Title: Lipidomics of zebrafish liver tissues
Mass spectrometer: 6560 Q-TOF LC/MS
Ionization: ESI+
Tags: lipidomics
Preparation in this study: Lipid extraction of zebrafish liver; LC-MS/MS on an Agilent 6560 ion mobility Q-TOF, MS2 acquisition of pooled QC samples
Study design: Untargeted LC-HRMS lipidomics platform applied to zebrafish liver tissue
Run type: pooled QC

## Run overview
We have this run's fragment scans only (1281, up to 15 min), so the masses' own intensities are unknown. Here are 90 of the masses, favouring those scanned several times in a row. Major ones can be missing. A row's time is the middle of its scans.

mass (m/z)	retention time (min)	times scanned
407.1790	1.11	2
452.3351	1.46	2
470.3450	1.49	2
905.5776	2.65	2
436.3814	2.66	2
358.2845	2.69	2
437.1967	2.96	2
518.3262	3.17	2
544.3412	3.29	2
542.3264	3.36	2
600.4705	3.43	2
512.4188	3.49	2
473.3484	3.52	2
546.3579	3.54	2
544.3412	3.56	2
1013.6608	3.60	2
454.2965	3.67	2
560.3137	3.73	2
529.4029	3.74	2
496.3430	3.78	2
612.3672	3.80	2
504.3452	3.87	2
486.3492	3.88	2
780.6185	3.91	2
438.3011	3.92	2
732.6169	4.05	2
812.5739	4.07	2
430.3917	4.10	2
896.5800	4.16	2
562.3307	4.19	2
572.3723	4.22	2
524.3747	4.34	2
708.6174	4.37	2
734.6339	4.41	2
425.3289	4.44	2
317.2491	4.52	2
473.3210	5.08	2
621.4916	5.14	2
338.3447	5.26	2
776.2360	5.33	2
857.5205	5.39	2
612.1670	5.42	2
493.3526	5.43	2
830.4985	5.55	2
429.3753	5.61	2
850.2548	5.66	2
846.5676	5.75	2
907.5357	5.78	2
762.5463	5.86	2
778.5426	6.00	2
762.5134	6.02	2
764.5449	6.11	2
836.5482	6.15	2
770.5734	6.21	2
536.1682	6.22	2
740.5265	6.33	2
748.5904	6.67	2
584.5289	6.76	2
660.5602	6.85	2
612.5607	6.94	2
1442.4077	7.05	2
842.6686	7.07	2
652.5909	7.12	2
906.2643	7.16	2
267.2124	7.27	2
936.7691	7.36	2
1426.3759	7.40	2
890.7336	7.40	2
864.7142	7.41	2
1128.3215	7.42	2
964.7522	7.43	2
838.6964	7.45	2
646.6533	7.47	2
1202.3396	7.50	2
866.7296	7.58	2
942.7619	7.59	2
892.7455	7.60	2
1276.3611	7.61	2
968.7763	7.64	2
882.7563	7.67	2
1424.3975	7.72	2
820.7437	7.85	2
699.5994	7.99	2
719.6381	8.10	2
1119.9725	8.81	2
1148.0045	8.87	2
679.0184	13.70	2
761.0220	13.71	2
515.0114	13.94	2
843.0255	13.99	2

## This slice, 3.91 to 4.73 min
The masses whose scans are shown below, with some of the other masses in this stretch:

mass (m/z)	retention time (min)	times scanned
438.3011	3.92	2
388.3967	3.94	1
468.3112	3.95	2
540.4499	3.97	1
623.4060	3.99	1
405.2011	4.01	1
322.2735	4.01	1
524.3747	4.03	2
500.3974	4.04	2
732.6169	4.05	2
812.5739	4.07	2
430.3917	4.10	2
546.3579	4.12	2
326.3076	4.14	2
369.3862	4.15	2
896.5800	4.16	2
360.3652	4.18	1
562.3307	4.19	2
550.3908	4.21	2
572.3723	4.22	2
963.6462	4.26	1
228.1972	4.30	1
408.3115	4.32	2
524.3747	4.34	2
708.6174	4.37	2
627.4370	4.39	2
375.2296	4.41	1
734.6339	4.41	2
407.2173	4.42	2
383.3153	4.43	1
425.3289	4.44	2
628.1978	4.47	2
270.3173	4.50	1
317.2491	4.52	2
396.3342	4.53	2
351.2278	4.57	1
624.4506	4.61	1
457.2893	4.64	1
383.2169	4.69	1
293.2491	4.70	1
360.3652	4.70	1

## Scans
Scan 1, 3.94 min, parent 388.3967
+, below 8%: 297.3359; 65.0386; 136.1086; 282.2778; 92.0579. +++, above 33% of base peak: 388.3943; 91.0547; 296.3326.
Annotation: Tentatively N-Benzyldimethylstearyl ammonium, CCCCCCCCCCCCCCCCCC[N+](C)(C)Cc1ccccc1 or a related isomer (C27H50N, [M]+). Estimated probability 0.67. Class: Benzene and substituted derivatives. This scan alone may not settle the call.
Peaks:
  65.0386: C5H5+
  91.0547: C7H7+
  388.3943: precursor
Candidates, with the chance of each:
  N-Benzyldimethylstearyl ammonium, CCCCCCCCCCCCCCCCCC[N+](C)(C)Cc1ccccc1 as [M]+: 0.26
  N-benzylicosan-1-amine, CCCCCCCCCCCCCCCCCCCCNCc1ccccc1 as [M+H]+: 0.03
  not listed: 0.71

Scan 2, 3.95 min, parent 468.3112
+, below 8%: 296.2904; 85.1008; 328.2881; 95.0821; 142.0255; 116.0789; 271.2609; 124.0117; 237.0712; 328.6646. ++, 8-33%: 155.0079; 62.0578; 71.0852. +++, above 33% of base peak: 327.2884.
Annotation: [M+H]+ of LPE 17:0, C22H46NO7P (rule-based lipid annotation).
Peaks:
  71.0852: C5H11+
  85.1008: C6H13+
  142.0255: C2H9NO4P+
  327.2884: C20H39O3+

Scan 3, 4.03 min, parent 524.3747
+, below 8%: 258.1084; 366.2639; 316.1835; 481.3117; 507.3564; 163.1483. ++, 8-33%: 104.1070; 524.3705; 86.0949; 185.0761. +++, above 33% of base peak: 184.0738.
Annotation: [M+H]+ of LPC 18:0, C26H54NO7P (rule-based lipid annotation).
Peaks:
  104.1070: C5H14NO+
  184.0738: C5H15NO4P+
  524.3705: precursor

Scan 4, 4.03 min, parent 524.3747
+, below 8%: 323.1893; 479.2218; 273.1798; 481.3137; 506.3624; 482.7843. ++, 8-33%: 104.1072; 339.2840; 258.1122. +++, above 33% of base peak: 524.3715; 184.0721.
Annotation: LPC 18:0, C26H54NO7P, [M+H]+; lysophosphatidylcholine by its class-specific fragments.
Peaks:
  104.1072: C5H14NO+
  184.0721: C5H15NO4P+
  524.3715: precursor

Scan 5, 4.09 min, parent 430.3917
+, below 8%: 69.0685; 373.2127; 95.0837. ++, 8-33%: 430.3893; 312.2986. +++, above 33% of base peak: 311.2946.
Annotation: Tentatively bis(2-hydroxyethyl)-methyl-(2-octadecanoyloxyethyl)azanium, CCCCCCCCCCCCCCCCCC(=O)OCC[N+](C)(CCO)CCO or a related isomer (C25H52NO4, [M]+). Estimated probability 0.62.
Peaks:
  311.2946: C20H39O2+
  430.3893: precursor

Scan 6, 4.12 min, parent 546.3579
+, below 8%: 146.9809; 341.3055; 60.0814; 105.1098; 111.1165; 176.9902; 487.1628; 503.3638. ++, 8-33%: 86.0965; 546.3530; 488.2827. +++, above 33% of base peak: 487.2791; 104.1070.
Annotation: LPC 18:0, C26H54NO7P, [M+Na]+ (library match). The spectrum gives chain length, not branching or attachment site. Belongs to lysophosphatidylcholine.
Peaks:
  86.0965: C5H12N+
  104.1070: C5H14NO+
  146.9809: C2H5NaO4P+
  341.3055: C21H41O3+
  487.2791: C23H45NaO7P+
  546.3530: precursor

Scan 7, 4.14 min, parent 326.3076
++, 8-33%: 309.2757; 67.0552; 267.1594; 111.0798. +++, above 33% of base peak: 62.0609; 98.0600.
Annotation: Level 3: NAE 18:1 | C20H39NO2 | [M+H]+.
Peaks:
  62.0609: C2H8NO+
  98.0600: C5H8NO+
  111.0798: C7H11O+

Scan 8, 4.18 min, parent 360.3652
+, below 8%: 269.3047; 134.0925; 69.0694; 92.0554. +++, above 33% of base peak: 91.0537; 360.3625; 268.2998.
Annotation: [M]+ of C25H46N: Cetalkonium, CCCCCCCCCCCCCCCC[N+](C)(C)Cc1ccccc1, or an isomer much like it. Estimated probability 0.96. Class: Benzene and substituted derivatives.
Peaks:
  91.0537: C7H7+
  268.2998: C18H38N+
  360.3625: precursor

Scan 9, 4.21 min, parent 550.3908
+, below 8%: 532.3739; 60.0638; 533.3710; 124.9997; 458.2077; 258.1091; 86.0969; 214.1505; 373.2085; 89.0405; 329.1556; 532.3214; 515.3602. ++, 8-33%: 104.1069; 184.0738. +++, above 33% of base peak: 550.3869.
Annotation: LPC 20:1, C28H56NO7P, [M+H]+; lysophosphatidylcholine by its class-specific fragments.
Peaks:
  86.0969: C5H12N+
  104.1069: C5H14NO+
  124.9997: C2H6O4P+
  184.0738: C5H15NO4P+
  258.1091: C8H21NO6P+
  532.3739: C28H55NO6P+
  550.3869: precursor

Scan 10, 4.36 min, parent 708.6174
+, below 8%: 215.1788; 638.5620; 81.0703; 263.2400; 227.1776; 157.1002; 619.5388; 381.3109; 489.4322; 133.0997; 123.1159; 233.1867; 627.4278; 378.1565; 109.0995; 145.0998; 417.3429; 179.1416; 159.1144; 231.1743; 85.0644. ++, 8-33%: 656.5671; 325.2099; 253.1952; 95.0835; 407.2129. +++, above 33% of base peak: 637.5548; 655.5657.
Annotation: Tentative composition C43H82NO6+. Estimated probability 0.65.
Peaks:
  81.0703: C6H9+
  123.1159: C9H15+
  157.1002: C12H13+
  215.1788: C16H23+
  253.1952: C19H25+
  637.5548: C43H73O3+
  655.5657: C43H75O4+
Candidates for C43H78O6 [M+NH4]+, with the chance of each:
  CC(CCC(=O)OCCCCCCCCCCCCCCCCCCCO)C1CCC2C3C(O)CC4CC(O)CCC4(C)C3CC(O)C12C (in silico): 0.11
  not listed: 0.89

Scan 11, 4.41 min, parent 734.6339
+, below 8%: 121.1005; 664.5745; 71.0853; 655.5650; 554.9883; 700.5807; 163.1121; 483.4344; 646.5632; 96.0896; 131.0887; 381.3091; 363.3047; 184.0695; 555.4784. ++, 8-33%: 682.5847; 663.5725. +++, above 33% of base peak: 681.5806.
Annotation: Tentative composition C45H84NO6+. Estimated probability 0.51.
Peaks:
  71.0853: C5H11+
  121.1005: C9H13+
  655.5650: C43H75O4+
  681.5806: C45H77O4+

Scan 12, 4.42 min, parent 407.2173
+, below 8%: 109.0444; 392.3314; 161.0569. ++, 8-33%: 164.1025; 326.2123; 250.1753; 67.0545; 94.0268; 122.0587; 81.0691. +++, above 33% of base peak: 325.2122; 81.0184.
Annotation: Fragments with one fitting formula: 81.0691 C6H9+, 67.0545 C5H7+.

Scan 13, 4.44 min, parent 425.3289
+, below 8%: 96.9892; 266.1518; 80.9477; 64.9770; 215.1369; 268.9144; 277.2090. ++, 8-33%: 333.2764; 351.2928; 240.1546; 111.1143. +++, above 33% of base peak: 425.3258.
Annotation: Tentative composition C25H45O5+. This scan alone may not settle the call.

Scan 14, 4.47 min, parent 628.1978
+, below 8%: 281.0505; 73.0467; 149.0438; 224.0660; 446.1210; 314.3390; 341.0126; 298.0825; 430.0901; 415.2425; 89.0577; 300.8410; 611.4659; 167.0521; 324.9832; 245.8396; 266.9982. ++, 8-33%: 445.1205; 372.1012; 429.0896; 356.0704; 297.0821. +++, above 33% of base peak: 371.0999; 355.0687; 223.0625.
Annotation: Reads as siloxane background ion. Estimated probability 0.95.

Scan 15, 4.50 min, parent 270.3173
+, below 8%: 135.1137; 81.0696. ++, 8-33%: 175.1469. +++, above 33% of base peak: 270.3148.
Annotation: Tentative composition C18H40N+.

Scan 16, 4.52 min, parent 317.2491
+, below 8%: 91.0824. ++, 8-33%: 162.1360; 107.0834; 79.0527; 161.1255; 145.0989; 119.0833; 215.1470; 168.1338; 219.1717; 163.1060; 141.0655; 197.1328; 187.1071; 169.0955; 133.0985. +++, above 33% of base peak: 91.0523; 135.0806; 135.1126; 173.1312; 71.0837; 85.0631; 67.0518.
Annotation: Tentative composition C21H33O2+. Some main peaks are unassigned, so the spectrum may be mixed.

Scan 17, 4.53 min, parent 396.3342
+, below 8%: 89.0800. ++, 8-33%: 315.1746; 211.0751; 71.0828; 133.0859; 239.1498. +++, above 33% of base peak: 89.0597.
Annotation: Likely formula C20H42O6 ([M+NH4]+, ion C20H46NO6+). Estimated probability 0.92. Class: Organooxygen compounds.
Peaks:
  89.0597: C4H9O2+
  133.0859: C6H13O3+
Candidates for C20H42O6 [M+NH4]+, with the chance of each:
  2-[2-[2-[2-(2-decoxyethoxy)ethoxy]ethoxy]ethoxy]ethanol, CCCCCCCCCCOCCOCCOCCOCCOCCO: 0.14
  CCCCCCCCC(C)OCCOCCOCCOCCOCCO: 0.13
  CCCCCCC(C)CCOCCOCCOCCOCCOCCO: 0.04
  CCCCCCCC(CC)OCCOCCOCCOCCOCCO: 0.03
  not listed: 0.66

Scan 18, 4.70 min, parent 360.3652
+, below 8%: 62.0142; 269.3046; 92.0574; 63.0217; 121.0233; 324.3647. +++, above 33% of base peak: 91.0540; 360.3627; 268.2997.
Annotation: Composition C25H46N+; not identified further. Estimated probability 1.00. Class: Benzene and substituted derivatives.
Peaks:
  91.0540: C7H7+
  268.2997: C18H38N+
  360.3627: precursor

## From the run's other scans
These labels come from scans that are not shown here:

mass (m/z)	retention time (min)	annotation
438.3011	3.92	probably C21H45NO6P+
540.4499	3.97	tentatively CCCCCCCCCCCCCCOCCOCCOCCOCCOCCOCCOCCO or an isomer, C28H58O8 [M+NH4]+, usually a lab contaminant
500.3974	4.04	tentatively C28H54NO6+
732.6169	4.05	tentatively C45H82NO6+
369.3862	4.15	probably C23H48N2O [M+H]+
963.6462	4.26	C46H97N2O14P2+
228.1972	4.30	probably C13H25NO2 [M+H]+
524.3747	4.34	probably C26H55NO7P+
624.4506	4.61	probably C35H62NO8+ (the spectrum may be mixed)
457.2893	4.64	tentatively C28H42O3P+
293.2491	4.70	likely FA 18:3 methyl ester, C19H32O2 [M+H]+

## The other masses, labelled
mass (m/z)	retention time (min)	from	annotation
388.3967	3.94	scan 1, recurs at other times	tentatively N-Benzyldimethylstearyl ammonium or an isomer, C27H50N [M]+, usually a lab contaminant (perhaps background, or a peak's tail)
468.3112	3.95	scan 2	LPE 17:0, C22H46NO7P [M+H]+
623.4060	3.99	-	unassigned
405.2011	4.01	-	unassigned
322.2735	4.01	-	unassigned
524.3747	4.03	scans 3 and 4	LPC 18:0, C26H54NO7P [M+H]+
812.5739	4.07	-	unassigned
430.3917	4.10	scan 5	tentatively bis(2-hydroxyethyl)-methyl-(2-octadecanoyloxyethyl)azanium or an isomer, C25H52NO4 [M]+, usually a lab contaminant
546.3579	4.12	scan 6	putatively LPC 18:0, C26H54NO7P [M+Na]+
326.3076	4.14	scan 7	NAE 18:1, C20H39NO2 [M+H]+
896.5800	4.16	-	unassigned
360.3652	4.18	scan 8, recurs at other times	Cetalkonium or an isomer, C25H46N [M]+, usually a lab contaminant (perhaps background, or a peak's tail)
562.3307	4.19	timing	probably [M+K]+ of the molecule that gives 546.3579 (putatively LPC 18:0)
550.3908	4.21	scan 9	LPC 20:1, C28H56NO7P [M+H]+
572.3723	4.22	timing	probably [M+Na]+ of the molecule that gives 550.3908 (LPC 20:1)
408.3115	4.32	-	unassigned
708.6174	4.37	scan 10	tentatively C43H82NO6+
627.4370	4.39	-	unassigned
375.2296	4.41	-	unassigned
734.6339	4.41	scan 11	tentatively C45H84NO6+
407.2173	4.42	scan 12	unassigned
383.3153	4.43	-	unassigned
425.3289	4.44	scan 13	tentatively C25H45O5+
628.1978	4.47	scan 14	probably a siloxane background ion
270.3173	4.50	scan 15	tentatively C18H40N+
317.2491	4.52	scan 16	tentatively C21H33O2+ (the spectrum may be mixed)
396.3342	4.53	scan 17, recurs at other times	probably C20H42O6 [M+NH4]+ (perhaps background, or a peak's tail)
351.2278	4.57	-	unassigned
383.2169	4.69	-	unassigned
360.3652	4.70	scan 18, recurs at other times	C25H46N+ (perhaps background, or a peak's tail)

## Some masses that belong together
- At 4.12 min, 2 masses probably come from one molecule, putatively LPC 18:0 (C26H54NO7P): 546.3579 [M+Na]+ and 562.3307 [M+K]+.
- At 4.21 min, 2 masses probably come from one molecule, LPC 20:1 (C28H56NO7P): 550.3908 [M+H]+ and 572.3723 [M+Na]+.